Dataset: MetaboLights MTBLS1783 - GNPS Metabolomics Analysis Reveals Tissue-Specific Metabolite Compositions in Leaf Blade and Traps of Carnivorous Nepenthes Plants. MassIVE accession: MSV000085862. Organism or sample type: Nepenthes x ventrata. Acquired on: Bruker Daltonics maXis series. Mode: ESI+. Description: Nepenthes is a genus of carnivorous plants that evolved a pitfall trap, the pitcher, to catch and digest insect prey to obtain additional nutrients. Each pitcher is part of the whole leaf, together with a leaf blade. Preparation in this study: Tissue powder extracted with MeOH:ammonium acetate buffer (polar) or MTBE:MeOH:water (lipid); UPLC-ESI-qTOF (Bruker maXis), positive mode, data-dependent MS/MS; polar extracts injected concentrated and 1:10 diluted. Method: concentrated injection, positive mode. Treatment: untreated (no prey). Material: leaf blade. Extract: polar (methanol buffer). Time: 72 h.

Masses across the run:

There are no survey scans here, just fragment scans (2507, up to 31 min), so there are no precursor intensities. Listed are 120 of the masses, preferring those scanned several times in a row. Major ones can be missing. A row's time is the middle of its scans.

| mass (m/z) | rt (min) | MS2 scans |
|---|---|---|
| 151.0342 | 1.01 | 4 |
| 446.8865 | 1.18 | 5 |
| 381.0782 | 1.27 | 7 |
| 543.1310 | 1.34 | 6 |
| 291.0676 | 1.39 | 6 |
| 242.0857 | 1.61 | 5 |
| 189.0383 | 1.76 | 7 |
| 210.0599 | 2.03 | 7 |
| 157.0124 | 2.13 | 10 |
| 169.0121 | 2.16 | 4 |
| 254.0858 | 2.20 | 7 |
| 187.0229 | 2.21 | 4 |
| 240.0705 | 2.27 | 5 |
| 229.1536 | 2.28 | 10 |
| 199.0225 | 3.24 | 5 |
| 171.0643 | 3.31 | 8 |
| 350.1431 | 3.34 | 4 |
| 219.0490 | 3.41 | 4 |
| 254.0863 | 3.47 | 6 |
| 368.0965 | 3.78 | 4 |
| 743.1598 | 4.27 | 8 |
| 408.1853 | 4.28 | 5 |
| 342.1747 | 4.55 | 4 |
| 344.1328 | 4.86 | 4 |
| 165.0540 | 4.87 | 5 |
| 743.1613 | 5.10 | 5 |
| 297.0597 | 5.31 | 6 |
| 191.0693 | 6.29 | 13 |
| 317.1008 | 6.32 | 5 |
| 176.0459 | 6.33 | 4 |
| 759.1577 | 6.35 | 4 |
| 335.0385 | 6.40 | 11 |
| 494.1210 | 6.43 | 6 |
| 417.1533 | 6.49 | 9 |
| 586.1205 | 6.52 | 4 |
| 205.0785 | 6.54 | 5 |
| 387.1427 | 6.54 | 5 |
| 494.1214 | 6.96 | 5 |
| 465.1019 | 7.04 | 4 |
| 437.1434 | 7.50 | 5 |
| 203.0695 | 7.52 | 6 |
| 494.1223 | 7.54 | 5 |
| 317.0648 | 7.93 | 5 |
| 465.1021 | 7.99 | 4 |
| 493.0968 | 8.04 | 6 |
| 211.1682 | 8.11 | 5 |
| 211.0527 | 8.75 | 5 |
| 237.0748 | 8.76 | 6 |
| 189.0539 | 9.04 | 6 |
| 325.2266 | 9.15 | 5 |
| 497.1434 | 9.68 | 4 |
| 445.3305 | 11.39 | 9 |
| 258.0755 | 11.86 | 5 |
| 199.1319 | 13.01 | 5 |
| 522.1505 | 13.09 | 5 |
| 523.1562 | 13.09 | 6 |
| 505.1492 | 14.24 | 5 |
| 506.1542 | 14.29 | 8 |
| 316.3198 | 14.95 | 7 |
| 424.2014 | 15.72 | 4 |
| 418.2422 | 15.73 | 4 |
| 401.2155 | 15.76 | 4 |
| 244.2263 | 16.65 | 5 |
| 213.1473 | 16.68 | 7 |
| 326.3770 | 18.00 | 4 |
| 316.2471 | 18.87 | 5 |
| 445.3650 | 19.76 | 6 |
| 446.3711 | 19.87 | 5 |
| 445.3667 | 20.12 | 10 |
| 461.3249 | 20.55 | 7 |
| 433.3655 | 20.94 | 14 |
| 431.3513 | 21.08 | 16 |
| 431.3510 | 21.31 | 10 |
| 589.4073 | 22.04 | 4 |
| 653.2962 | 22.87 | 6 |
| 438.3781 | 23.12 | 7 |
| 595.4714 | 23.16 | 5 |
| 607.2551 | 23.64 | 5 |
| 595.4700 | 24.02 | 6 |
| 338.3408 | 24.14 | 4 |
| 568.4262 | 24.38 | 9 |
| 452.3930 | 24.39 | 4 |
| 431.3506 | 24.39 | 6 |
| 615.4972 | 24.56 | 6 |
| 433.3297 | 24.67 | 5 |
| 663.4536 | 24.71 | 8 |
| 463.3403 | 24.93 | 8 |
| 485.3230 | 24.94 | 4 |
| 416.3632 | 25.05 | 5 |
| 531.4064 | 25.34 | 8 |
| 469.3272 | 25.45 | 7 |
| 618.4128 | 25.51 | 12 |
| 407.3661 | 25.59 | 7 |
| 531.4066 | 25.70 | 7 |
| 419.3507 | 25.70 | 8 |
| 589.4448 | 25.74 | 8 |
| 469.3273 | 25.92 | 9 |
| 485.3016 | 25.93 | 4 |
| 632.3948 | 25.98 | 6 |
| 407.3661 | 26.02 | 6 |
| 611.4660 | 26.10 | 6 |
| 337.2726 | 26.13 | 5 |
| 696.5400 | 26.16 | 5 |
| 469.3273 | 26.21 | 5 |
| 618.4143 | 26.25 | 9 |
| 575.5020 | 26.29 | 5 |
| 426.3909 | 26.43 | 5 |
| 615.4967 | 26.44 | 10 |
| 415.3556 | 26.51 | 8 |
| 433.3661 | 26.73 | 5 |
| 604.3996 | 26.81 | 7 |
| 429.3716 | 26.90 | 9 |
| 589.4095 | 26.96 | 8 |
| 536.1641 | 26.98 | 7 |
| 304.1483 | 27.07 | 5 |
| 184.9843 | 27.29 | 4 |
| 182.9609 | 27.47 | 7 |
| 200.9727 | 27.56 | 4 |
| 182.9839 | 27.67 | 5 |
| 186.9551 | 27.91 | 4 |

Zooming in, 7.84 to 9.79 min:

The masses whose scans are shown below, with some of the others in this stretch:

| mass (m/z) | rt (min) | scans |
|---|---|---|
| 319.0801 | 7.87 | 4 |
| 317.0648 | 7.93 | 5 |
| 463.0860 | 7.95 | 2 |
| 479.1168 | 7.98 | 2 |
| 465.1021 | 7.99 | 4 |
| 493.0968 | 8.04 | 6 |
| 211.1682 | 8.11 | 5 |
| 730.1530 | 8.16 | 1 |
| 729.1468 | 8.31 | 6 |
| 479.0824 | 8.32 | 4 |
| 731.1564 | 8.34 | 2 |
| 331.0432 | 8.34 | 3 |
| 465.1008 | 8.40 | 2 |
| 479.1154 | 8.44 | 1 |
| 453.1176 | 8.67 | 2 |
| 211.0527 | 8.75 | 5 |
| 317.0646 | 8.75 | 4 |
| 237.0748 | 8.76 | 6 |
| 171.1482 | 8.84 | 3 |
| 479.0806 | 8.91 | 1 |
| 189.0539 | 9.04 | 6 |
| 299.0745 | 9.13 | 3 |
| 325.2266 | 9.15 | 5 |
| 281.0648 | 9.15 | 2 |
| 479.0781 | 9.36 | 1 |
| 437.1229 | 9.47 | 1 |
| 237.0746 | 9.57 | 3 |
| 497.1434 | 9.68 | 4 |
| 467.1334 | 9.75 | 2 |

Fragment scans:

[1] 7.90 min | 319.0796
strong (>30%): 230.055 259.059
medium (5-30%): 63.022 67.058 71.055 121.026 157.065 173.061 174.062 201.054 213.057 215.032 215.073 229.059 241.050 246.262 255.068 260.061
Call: Likely formula C16H14O7 ([M+H]+, ion C16H15O7+).

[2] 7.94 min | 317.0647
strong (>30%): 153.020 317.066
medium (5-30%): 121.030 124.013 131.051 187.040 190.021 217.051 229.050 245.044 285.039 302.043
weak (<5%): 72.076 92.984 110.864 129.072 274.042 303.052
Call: Ion formula C16H13O7+; adduct and structure open.

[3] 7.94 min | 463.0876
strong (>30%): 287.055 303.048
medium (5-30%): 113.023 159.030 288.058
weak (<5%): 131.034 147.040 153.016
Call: C21H18O12, [M+H]+: Kaempferol 3-glucuronide or an isomer (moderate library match). O=C(O)C1OC(Oc2c(-c3ccc(O)cc3)oc3cc(O)cc(O)c3c2=O)C(O)C(O)C1O Ambiguous: Luteolin 7-glucuronide (O=C(O)C1OC(Oc2cc(O)c3c(=O)cc(-c4ccc(O)c(O)c4)oc3c2)C(O)C(O)C1O) fits too.
Assigned peaks:
- 287.055 C15H11O6+ (C6H8O6 lost)
- 131.034 C5H7O4+
- 113.023 C5H5O3+

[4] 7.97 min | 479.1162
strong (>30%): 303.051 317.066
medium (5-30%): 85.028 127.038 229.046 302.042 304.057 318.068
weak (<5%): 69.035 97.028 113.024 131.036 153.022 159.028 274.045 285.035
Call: C22H22O12, [M+H]+: Isorhamnetin-3-O-glucoside or an isomer (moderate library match). C1(CO)OC(Oc2c(-c3ccc(O)c(OC)c3)oc3cc(O)cc(O)c3c2=O)C(O)C(O)C1O.
Assigned peaks:
- 317.066 C16H13O7+ (C6H10O5 lost)
- 303.051 C15H11O7+ (C7H12O5 lost)
- 302.042 C15H10O7+•
- 127.038 C6H7O3+
- 97.028 C5H5O2+
- 85.028 C4H5O2+

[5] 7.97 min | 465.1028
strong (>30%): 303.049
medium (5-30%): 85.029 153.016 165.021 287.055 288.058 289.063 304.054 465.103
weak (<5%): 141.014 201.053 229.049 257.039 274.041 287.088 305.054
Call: Ion formula C21H21O12+; adduct and structure open. This scan alone may not settle the call. Estimated probability 0.98.
Assigned peaks:
- 465.103 precursor
- 303.049 C15H11O7+ (C6H10O5 lost)
- 287.055 C15H11O6+ (C6H10O6 lost)
- 229.049 C13H9O4+
- 85.029 C4H5O2+

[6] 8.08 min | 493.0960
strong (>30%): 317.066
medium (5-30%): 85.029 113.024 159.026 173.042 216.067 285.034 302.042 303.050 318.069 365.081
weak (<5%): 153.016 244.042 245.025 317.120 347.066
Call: Likely COc1cc(-c2oc3cc(O)cc(O)c3c(=O)c2OC2OC(C(=O)O)C(O)C(O)C2O)ccc1O or a close isomer (C22H20O13, [M+H]+). Estimated probability 0.88. Class: Flavonoids.
Assigned peaks:
- 317.066 C16H13O7+ (C6H8O6 lost)
- 303.050 C15H11O7+ (C7H10O6 lost)
- 302.042 C15H10O7+•
- 113.024 C5H5O3+
- 85.029 C4H5O2+
Structure candidates for C22H20O13 [M+H]+, most likely first:
- COc1cc(-c2oc3cc(O)cc(O)c3c(=O)c2OC2OC(C(=O)O)C(O)C(O)C2O)ccc1O (0.46)
- COc1cc(-c2oc3cc(O)cc(O)c3c(=O)c2OC(=O)C(O)C(O)C(O)C(O)C=O)ccc1O (0.06)
- other (0.48)

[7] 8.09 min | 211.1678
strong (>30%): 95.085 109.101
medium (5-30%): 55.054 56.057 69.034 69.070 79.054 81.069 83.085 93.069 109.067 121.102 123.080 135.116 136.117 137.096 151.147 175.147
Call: Ion formula C13H23O2+; adduct and structure open. Estimated probability 1.00.
Assigned peaks:
- 175.147 C13H19+ (2 H2O lost)
- 151.147 C11H19+ (C2H4O2 lost)
- 137.096 C9H13O+ (C4H10O lost)
- 135.116 C10H15+ (C3H8O2 lost)
- 123.080 C8H11O+ (C5H12O lost)
- 121.102 C9H13+ (C4H10O2 lost)
- 109.101 C8H13+ (C5H10O2 lost)
- 95.085 C7H11+ (C6H12O2 lost)
- 93.069 C7H9+ (C6H14O2 lost)
- 83.085 C6H11+ (C7H12O2 lost)
- 81.069 C6H9+ (C7H14O2 lost)
- 79.054 C6H7+ (C7H16O2 lost)
- 69.070 C5H9+ (C8H14O2 lost)
- 69.034 C4H5O+ (C9H18O lost)
- 55.054 C4H7+ (C9H16O2 lost)

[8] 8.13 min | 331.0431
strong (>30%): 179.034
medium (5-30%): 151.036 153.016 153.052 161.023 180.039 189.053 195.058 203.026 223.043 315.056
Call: Best ion formula, uncertain: C16H11O8+. This scan alone may not settle the call. Estimated probability 0.68.
Assigned peaks:
- 179.034 C9H7O4+ (C7H4O4 lost)
- 161.023 C9H5O3+ (C7H6O5 lost)

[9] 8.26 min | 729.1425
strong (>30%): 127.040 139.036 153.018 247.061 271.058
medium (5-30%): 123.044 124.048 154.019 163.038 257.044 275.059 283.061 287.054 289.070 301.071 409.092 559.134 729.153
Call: Likely formula C37H28O16 ([M+H]+, ion C37H29O16+). Estimated probability 0.77.
Assigned peaks:
- 409.092 C22H17O8+
- 301.071 C16H13O6+
- 289.070 C15H13O6+
- 287.054 C15H11O6+
- 283.061 C16H11O5+
- 257.044 C14H9O5+
- 247.061 C13H11O5+
- 163.038 C9H7O3+
- 153.018 C7H5O4+
- 127.040 C6H7O3+
- 123.044 C7H7O2+

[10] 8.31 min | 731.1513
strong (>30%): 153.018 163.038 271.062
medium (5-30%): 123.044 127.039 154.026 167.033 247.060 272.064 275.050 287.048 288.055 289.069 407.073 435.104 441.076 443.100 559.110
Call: By mass alone: 127.039 C6H7O3+, 123.044 C7H7O2+. No formula scored well. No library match.

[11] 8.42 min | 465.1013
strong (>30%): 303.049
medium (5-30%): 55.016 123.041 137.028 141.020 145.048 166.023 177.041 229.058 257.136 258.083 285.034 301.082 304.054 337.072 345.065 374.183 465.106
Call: Ion formula C21H21O12+; adduct and structure open. Estimated probability 1.00. Class: Flavonoids.
Assigned peaks:
- 465.106 precursor
- 337.072 C19H13O6+
- 303.049 C15H11O7+ (C6H10O5 lost)
- 145.048 C6H9O4+

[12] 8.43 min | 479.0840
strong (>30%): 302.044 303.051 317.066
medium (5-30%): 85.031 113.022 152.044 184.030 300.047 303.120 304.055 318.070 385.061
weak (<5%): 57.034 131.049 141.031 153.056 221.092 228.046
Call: Neutral losses: C6H8O6 to 303.051. By mass alone: 113.022 C5H5O3+. No formula scored well. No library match.

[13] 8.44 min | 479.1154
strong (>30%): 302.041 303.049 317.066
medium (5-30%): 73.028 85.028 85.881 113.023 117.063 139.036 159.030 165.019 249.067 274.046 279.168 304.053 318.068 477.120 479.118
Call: Ion formula C22H23O12+; adduct and structure open. Estimated probability 1.00.
Assigned peaks:
- 479.118 precursor
- 317.066 C16H13O7+ (C6H10O5 lost)
- 303.049 C15H11O7+ (C7H12O5 lost)
- 302.041 C15H10O7+•
- 113.023 C5H5O3+
- 85.028 C4H5O2+
- 73.028 C3H5O2+

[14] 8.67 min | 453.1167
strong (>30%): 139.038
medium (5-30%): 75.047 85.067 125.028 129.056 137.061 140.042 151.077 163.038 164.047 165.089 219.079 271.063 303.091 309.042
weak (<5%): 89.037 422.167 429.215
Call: Best ion formula, uncertain: C24H21O9+. This scan alone may not settle the call. Estimated probability 0.78.
Assigned peaks:
- 219.079 C16H11O+
- 163.038 C9H7O3+
- 139.038 C7H7O3+
Structure candidates for C24H20O9 [M+H]+, most likely first:
- CC(=O)Oc1ccccc1C(=O)OC1Cc2c(O)cc(O)cc2OC1c1ccc(O)c(O)c1 (0.17)
- Epigallocatechin 3-O-p-coumarate, O=C(C=Cc1ccc(O)cc1)OC1Cc2c(O)cc(O)cc2OC1c1cc(O)c(O)c(O)c1 (0.10)
- O=C(C=Cc1ccccc1O)OC1Cc2c(O)cc(O)cc2OC1c1cc(O)c(O)c(O)c1 (0.03)
- Cc1c(O)cc(C=CC(=O)O)c2cc(C3Oc4cc(O)cc(O)c4CC3O)cc(=O)c(O)c12 (0.03)
- other (0.67)

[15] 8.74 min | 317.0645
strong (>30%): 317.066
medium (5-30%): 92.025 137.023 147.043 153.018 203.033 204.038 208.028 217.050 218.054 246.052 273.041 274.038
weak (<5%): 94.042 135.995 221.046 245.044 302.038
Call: Ion formula C16H13O7+; adduct and structure open.

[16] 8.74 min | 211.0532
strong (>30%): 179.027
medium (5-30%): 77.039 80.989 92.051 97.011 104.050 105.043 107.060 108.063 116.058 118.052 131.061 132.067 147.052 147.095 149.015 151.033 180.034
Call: Likely formula C9H10N2O2S ([M+H]+, ion C9H11N2O2S+). Estimated probability 0.94.
Assigned peaks:
- 180.034 C8H8N2OS+•
- 179.027 C8H7N2OS+ (CH4O lost)
- 151.033 C7H7N2S+ (C2H4O2 lost)
- 132.067 C8H8N2+•
- 131.061 C8H7N2+ (CH4O2S lost)
- 107.060 C6H7N2+ (C3H4O2S lost)
- 97.011 C5H5S+ (C4H6N2O2 lost)
- 77.039 C6H5+ (C3H6N2O2S lost)

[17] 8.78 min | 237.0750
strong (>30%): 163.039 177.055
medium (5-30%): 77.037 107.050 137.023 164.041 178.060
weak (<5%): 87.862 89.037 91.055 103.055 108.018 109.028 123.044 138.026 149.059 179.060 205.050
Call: Likely formula C12H12O5 ([M+H]+, ion C12H13O5+). Estimated probability 0.96.
Assigned peaks:
- 205.050 C11H9O4+ (CH4O lost)
- 177.055 C10H9O3+ (C2H4O2 lost)
- 163.039 C9H7O3+ (C3H6O2 lost)
- 137.023 C7H5O3+ (C5H8O2 lost)
- 109.028 C6H5O2+ (C6H8O3 lost)
- 91.055 C7H7+ (C5H6O5 lost)

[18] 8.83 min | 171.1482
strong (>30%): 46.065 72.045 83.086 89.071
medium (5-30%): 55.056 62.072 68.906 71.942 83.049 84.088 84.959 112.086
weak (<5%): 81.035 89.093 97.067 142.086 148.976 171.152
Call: [M+H]+ of C9H18N2O, probably 3-Cyclohexyl-1,1-dimethylurea, CN(C)C(=O)NC1CCCCC1. Estimated probability 0.80.
Assigned peaks:
- 89.071 C3H9N2O+ (C6H10 lost)
- 83.086 C6H11+ (*C1CCCCC1)
- 83.049 C5H7O+ (C4H12N2 lost)
- 72.045 C3H6NO+ (C6H13N lost)
- 46.065 C2H8N+ (C7H11NO lost)
Structure candidates for C9H18N2O [M+H]+, most likely first:
- 3-Cyclohexyl-1,1-dimethylurea, CN(C)C(=O)NC1CCCCC1 (0.80)
- other (0.20)

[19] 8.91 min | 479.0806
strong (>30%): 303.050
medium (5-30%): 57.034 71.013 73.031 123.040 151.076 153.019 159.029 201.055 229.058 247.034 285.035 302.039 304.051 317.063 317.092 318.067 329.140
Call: Tentatively Quercetin-3-O-glucuronide, O=C(O)C1OC(Oc2c(-c3ccc(O)c(O)c3)oc3cc(O)cc(O)c3c2=O)C(O)C(O)C1O or a related isomer (C21H18O13, [M+H]+). Estimated probability 0.60.
Assigned peaks:
- 303.050 C15H11O7+ (C6H8O6 lost)
- 201.055 C12H9O3+
- 159.029 C6H7O5+
- 153.019 C7H5O4+
- 151.076 C9H11O2+
- 71.013 C3H3O2+
- 57.034 C3H5O+
Structure candidates for C21H18O13 [M+H]+, most likely first:
- Quercetin-3-O-glucuronide, O=C(O)C1OC(Oc2c(-c3ccc(O)c(O)c3)oc3cc(O)cc(O)c3c2=O)C(O)C(O)C1O (0.13)
- other (0.87)

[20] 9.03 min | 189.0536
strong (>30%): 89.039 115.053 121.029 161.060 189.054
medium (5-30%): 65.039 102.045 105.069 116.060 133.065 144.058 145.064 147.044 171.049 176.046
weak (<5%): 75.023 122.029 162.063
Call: Ion formula C11H9O3+; adduct and structure open. Estimated probability 1.00.
Assigned peaks:
- 189.054 precursor
- 176.046 C10H8O3+•
- 161.060 C10H9O2+ (CO lost)
- 147.044 C9H7O2+ (C2H2O lost)
- 145.064 C10H9O+ (CO2 lost)
- 133.065 C9H9O+ (C2O2 lost)
- 121.029 C7H5O2+ (C4H4O lost)
- 115.053 C9H7+ (C2H2O3 lost)
- 105.069 C8H9+ (C3O3 lost)
- 89.039 C7H5+ (C4H4O3 lost)
- 65.039 C5H5+ (C6H4O3 lost)

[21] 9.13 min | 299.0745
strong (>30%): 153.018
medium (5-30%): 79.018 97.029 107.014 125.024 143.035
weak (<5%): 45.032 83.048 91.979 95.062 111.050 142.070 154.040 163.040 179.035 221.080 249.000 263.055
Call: Ion formula C13H15O8+; adduct and structure open. Estimated probability 1.00.
Assigned peaks:
- 153.018 C7H5O4+ (C6H10O4 lost)
- 125.024 C6H5O3+ (C7H10O5 lost)
- 97.029 C5H5O2+
- 79.018 C5H3O+
Structure candidates, most likely first:
- O=C(OC1COC2C(O)COC12)c1cc(O)c(O)c(O)c1 as [M+H]+ (0.08)
- CC1OC(O)C(OC(=O)c2cc(O)c(O)c(O)c2)C(O)C1O as [M+H-H2O]+ (in silico) (0.06)
- CC(O)C(O)C(O)C(C=O)OC(=O)c1cc(O)c(O)c(O)c1 as [M+H-H2O]+ (in silico) (0.06)
- CC1OC(O)C(O)C(OC(=O)c2cc(O)c(O)c(O)c2)C1O as [M+H-H2O]+ (0.05)
- other (0.75)

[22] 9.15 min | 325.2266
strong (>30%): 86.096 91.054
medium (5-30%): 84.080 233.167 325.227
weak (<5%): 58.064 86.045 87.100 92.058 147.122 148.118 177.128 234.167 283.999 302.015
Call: Ion formula C21H29N2O+; adduct and structure open. This scan alone may not settle the call. Estimated probability 0.98.
Assigned peaks:
- 325.227 precursor
- 177.128 C12H17O+ (C9H12N2 lost)
- 91.054 C7H7+
- 86.096 C5H12N+
- 84.080 C5H10N+

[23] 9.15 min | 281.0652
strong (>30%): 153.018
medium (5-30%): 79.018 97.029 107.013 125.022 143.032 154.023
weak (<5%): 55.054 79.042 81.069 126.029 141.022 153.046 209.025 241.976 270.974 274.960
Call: Likely formula C13H12O7 ([M+H]+, ion C13H13O7+). Estimated probability 0.73.
Assigned peaks:
- 153.018 C7H5O4+ (C6H8O3 lost)
- 125.022 C6H5O3+ (C7H8O4 lost)
- 97.029 C5H5O2+ (C8H8O5 lost)
- 81.069 C6H9+ (C7H4O7 lost)
- 79.018 C5H3O+

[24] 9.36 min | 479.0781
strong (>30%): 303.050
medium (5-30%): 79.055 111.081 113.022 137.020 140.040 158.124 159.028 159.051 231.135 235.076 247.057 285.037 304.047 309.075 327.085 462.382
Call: Tentatively Quercetin-3-O-glucuronide, O=C(O)C1OC(Oc2c(-c3ccc(O)c(O)c3)oc3cc(O)cc(O)c3c2=O)C(O)C(O)C1O or a related isomer (C21H18O13, [M+H]+). Estimated probability 0.60.
Assigned peaks:
- 327.085 C18H15O6+ (C3H4O7 lost)
- 309.075 C18H13O5+ (C3H6O8 lost)
- 303.050 C15H11O7+ (C6H8O6 lost)
- 285.037 C15H9O6+ (C6H10O7 lost)
- 235.076 C16H11O2+
- 159.028 C6H7O5+
- 113.022 C5H5O3+
- 111.081 C7H11O+
- 79.055 C6H7+
Structure candidates for C21H18O13 [M+H]+, most likely first:
- Quercetin-3-O-glucuronide, O=C(O)C1OC(Oc2c(-c3ccc(O)c(O)c3)oc3cc(O)cc(O)c3c2=O)C(O)C(O)C1O (0.39)
- other (0.61)

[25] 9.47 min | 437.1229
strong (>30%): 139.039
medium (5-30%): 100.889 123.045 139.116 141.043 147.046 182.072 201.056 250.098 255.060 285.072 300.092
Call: Likely formula C24H20O8 ([M+H]+, ion C24H21O8+). This scan alone may not settle the call. Estimated probability 0.75.
Assigned peaks:
- 182.072 C13H10O+•
- 139.039 C7H7O3+

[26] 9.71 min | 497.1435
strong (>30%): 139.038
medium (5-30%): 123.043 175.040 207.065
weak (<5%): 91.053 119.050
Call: Best ion formula, uncertain: C26H25O10+. Estimated probability 0.66.
Assigned peaks:
- 207.065 C11H11O4+
- 139.038 C7H7O3+
- 123.043 C7H7O2+
Structure candidates for C26H24O10 [M+H]+, most likely first:
- COc1cc(C=CC(=O)OC2Cc3c(O)cc(O)cc3OC2c2ccc(O)c(O)c2)cc(OC)c1O (in silico) (0.13)
- other (0.87)

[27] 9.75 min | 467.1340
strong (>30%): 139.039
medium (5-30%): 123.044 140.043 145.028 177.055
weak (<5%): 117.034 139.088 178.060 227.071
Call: [M+H]+ of C25H22O9, probably COc1cc(C=CC(=O)OC2Cc3c(O)cc(O)cc3OC2c2ccc(O)c(O)c2)ccc1O. Estimated probability 0.73.
Assigned peaks:
- 177.055 C10H9O3+ feruloyl acylium
- 145.028 C9H5O2+
- 139.039 C7H7O3+
- 123.044 C7H7O2+ (*c1ccc(O)c(OC)c1)
- 117.034 C8H5O+
Structure candidates for C25H22O9 [M+H]+, most likely first:
- COc1cc(C=CC(=O)OC2Cc3c(O)cc(O)cc3OC2c2ccc(O)c(O)c2)ccc1O (0.73)
- other (0.27)

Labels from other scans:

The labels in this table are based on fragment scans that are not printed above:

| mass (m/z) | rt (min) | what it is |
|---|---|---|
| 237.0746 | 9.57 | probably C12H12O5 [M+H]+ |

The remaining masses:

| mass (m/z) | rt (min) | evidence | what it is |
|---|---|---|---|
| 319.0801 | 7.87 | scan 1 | probably C16H14O7 [M+H]+ |
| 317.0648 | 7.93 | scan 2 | probably C16H13O7+ |
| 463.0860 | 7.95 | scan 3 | tentatively Kaempferol 3-glucuronide or an isomer, C21H18O12 [M+H]+ |
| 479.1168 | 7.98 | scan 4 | tentatively Isorhamnetin-3-O-glucoside or an isomer, C22H22O12 [M+H]+ |
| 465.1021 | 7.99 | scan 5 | probably C21H21O12+ |
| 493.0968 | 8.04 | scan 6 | likely COc1cc(-c2oc3cc(O)cc(O)c3c(=O)c2OC2OC(C(=O)O)C(O)C(O)C2O)ccc1O or an isomer, C22H20O13 [M+H]+ |
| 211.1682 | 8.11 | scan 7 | C13H23O2+ |
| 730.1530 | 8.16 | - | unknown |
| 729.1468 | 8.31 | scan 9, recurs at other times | probably C37H28O16 [M+H]+ (perhaps background, or a peak's tail) |
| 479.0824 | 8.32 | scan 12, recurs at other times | unknown (perhaps background, or a peak's tail) |
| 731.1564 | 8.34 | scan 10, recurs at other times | unknown (perhaps background, or a peak's tail) |
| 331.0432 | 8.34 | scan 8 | tentatively C16H11O8+ |
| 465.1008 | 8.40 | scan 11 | C21H21O12+ |
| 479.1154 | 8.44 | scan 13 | C22H23O12+ |
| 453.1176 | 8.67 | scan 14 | tentatively C24H21O9+ |
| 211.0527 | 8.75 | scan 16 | probably C9H10N2O2S [M+H]+ |
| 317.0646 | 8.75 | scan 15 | probably C16H13O7+ |
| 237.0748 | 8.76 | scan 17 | probably C12H12O5 [M+H]+ |
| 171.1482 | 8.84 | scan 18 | likely 3-Cyclohexyl-1,1-dimethylurea, C9H18N2O [M+H]+ |
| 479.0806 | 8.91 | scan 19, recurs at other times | tentatively Quercetin-3-O-glucuronide or an isomer, C21H18O13 [M+H]+ (perhaps background, or a peak's tail) |
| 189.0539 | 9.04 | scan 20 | C11H9O3+ |
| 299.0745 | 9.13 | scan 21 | C13H15O8+ |
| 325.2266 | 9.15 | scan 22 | probably C21H29N2O+ |
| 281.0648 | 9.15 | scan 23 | probably C13H12O7 [M+H]+ |
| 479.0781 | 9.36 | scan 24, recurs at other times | tentatively Quercetin-3-O-glucuronide or an isomer, C21H18O13 [M+H]+ (perhaps background, or a peak's tail) |
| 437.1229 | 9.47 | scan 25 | probably C24H20O8 [M+H]+ |
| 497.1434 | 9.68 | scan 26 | tentatively C26H25O10+ |
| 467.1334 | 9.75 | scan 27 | likely COc1cc(C=CC(=O)OC2Cc3c(O)cc(O)cc3OC2c2ccc(O)c(O)c2)ccc1O, C25H22O9 [M+H]+ |